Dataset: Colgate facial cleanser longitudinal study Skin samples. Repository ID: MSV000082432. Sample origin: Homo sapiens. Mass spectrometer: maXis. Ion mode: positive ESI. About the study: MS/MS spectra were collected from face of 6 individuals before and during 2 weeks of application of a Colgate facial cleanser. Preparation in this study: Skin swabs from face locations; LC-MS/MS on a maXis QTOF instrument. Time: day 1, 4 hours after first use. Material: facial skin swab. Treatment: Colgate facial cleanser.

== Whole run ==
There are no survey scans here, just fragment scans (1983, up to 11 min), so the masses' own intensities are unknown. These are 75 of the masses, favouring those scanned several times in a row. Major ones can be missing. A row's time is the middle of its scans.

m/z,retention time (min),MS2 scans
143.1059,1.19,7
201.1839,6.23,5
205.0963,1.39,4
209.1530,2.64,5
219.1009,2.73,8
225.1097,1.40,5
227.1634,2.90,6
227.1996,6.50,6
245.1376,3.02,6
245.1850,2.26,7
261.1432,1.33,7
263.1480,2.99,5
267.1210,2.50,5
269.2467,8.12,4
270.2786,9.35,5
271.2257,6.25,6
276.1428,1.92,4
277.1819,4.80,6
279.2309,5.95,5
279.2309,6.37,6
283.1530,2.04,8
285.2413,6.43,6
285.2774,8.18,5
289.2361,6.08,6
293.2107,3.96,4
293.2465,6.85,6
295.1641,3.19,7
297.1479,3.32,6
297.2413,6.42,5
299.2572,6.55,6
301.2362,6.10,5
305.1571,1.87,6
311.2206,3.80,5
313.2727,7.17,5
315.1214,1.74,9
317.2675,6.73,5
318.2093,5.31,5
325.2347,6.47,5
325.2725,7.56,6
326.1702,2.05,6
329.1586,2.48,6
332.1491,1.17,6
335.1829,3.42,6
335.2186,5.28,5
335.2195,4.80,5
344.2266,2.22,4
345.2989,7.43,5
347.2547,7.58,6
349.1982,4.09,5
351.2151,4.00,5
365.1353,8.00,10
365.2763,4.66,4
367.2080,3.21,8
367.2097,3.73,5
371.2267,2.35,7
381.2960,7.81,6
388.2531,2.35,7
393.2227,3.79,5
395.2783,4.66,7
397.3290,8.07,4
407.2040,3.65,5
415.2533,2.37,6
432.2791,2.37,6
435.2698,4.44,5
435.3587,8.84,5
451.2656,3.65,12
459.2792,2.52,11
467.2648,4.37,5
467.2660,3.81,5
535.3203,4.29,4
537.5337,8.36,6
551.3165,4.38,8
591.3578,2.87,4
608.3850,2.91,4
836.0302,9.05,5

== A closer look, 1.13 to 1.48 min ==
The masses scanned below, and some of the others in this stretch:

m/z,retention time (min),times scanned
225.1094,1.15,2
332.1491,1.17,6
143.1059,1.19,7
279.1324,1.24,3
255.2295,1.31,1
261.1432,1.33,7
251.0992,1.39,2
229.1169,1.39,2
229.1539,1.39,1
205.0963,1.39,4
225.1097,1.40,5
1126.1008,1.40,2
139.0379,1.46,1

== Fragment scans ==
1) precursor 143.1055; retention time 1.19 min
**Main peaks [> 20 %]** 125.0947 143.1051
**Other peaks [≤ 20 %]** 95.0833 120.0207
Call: Ion C8H15O2+, likely [M+H]+ of C8H14O2; structure open. Confidence 0.81.
Peaks:
  125.0947 C8H13O+ loss of H2O
  143.1051 C8H15O2+ (precursor)

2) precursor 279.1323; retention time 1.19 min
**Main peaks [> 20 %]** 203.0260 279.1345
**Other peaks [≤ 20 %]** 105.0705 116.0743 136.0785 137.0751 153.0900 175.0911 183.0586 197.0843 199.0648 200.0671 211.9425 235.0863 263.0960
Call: Tentative composition C14H19N2O4+. This scan alone may not settle the call.

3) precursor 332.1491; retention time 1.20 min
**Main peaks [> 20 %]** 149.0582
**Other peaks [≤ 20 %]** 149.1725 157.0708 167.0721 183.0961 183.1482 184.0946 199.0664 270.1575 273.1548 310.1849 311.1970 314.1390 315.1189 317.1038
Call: The ion is C18H22NO5+.

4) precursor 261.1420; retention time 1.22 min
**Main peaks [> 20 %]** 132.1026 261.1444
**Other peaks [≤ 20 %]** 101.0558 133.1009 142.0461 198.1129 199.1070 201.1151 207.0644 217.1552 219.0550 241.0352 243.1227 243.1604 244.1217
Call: [M+H]+ of C11H20N2O5; a weak lead is gamma-Glutamylleucine, CC(C)CC(NC(=O)CCC(N)C(=O)O)C(=O)O or something close to it. Confidence 0.60. Likely class: Carboxylic acids and derivatives. This scan alone may not settle the call.
Peaks:
  132.1026 C6H14NO2+ loss of C5H7NO3
  133.1009 C10H13+
  198.1129 C10H16NO3+ loss of CH5NO2
  199.1070 C9H15N2O3+ loss of C2H6O2
  217.1552 C10H21N2O3+ loss of CO2
  261.1444 C11H21N2O5+ (precursor)

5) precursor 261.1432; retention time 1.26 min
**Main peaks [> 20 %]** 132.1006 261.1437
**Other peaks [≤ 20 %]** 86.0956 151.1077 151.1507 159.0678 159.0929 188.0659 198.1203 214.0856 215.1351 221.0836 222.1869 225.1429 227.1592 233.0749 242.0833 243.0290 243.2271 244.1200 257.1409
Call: The ion is C11H21N2O5+. This scan alone may not settle the call.

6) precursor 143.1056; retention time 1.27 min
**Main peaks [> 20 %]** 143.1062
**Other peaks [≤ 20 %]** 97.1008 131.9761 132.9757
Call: Ion C8H15O2+, likely [M+H]+ of C8H14O2; structure open.

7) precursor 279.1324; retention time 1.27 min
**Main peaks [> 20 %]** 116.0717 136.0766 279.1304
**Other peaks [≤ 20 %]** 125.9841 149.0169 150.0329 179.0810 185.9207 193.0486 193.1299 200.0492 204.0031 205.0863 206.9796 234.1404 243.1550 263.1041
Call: Neutral losses: HCl to 243.1550. Fragments with one fitting formula: 136.0766 C8H10NO+, 116.0717 C5H10NO2+. Possible markers: 136.0766 (tyrosine immonium).

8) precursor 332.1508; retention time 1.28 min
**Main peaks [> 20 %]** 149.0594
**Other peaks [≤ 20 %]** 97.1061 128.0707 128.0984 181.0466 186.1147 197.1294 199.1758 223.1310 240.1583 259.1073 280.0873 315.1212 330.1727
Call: The ion is C18H22NO5+. This scan alone may not settle the call. Confidence 0.94.
Peaks:
  128.0707 C6H10NO2+
  149.0594 C9H9O2+ loss of C9H13NO3
  223.1310 C13H19O3+ loss of C5H3NO2
  315.1212 C18H19O5+ loss of NH3
Candidates for C18H18O5 [M+NH4]+, with the chance of each:
  Diethylene glycol dibenzoate, O=C(OCCOCCOC(=O)c1ccccc1)c1ccccc1: 0.22
  something else: 0.78

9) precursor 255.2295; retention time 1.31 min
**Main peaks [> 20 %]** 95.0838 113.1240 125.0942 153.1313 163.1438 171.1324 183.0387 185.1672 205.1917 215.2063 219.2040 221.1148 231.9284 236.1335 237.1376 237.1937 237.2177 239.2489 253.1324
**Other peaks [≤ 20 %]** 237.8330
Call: Tentative composition C16H31O2+. This scan alone may not settle the call. Much of the strong signal is not assigned to this ion.

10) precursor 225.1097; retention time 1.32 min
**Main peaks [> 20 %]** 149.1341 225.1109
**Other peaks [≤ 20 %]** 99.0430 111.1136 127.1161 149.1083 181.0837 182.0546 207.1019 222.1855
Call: Tentative composition C10H18NaO4+. This scan alone may not settle the call.

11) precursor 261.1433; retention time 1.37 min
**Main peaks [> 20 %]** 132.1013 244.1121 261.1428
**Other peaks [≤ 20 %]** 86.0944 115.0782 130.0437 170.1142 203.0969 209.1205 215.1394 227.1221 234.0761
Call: Ion C11H21N2O5+, likely [M+H]+ of C11H20N2O5; structure open.

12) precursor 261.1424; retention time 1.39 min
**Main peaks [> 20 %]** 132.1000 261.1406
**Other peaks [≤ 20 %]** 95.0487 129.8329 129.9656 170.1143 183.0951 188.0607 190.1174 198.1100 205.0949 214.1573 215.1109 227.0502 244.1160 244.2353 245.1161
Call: Neutral losses: NH3 to 244.1160, C6H6 to 183.0951, C5H7NO3 to 132.1000.

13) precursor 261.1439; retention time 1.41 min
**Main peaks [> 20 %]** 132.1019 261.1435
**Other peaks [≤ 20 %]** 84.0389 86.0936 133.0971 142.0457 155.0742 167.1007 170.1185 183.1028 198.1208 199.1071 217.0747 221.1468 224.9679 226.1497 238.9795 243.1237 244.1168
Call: Ion C11H21N2O5+, likely [M+H]+ of C11H20N2O5; structure open. Confidence 0.72. Likely class: Carboxylic acids and derivatives.
Peaks:
  132.1019 C6H14NO2+ loss of C5H7NO3
  133.0971 C5H13N2O2+ loss of C6H8O3
  170.1185 C9H16NO2+ loss of C2H5NO3
  183.1028 C10H15O3+ loss of CH6N2O2
  199.1071 C9H15N2O3+ loss of C2H6O2
  244.1168 C11H18NO5+ loss of NH3
  261.1435 C11H21N2O5+ (precursor)
Candidates for C11H20N2O5 [M+H]+, with the chance of each:
  2-[[(4S)-4-amino-4-carboxybutanoyl]amino]hexanoic acid, CCCCC(NC(=O)CCC(N)C(=O)O)C(=O)O: 0.17
  gamma-Glu-Ile, CCC(C)C(NC(=O)CCC(N)C(=O)O)C(=O)O: 0.09
  gamma-Glutamylleucine, CC(C)CC(NC(=O)CCC(N)C(=O)O)C(=O)O: 0.08
  something else: 0.66

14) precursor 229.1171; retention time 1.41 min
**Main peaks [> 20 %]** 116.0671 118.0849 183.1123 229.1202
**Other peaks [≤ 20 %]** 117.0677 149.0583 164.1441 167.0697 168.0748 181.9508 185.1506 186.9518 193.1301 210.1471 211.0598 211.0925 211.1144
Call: Neutral losses: CH2O2 to 183.1123. Fragments with one fitting formula: 118.0849 C5H12NO2+.

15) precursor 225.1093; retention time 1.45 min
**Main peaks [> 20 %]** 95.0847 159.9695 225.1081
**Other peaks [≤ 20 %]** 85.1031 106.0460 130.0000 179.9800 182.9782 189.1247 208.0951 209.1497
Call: The ion is C10H18NaO4+. This scan alone may not settle the call.

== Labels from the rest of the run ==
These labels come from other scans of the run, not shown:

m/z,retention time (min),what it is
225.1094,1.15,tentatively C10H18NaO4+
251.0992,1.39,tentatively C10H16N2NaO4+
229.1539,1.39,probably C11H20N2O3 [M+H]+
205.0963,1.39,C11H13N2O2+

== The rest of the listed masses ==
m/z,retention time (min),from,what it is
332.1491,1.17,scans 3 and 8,probably C18H22NO5+
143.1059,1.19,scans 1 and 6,probably C8H14O2 [M+H]+
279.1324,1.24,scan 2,tentatively C14H19N2O4+
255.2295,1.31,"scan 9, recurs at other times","tentatively C16H31O2+ (the spectrum may be mixed) (perhaps background, or a peak's tail)"
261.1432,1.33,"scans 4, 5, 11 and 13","tentatively gamma-Glutamylleucine or an isomer, C11H20N2O5 [M+H]+"
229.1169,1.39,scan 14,unknown
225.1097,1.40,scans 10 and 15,tentatively C10H18NaO4+
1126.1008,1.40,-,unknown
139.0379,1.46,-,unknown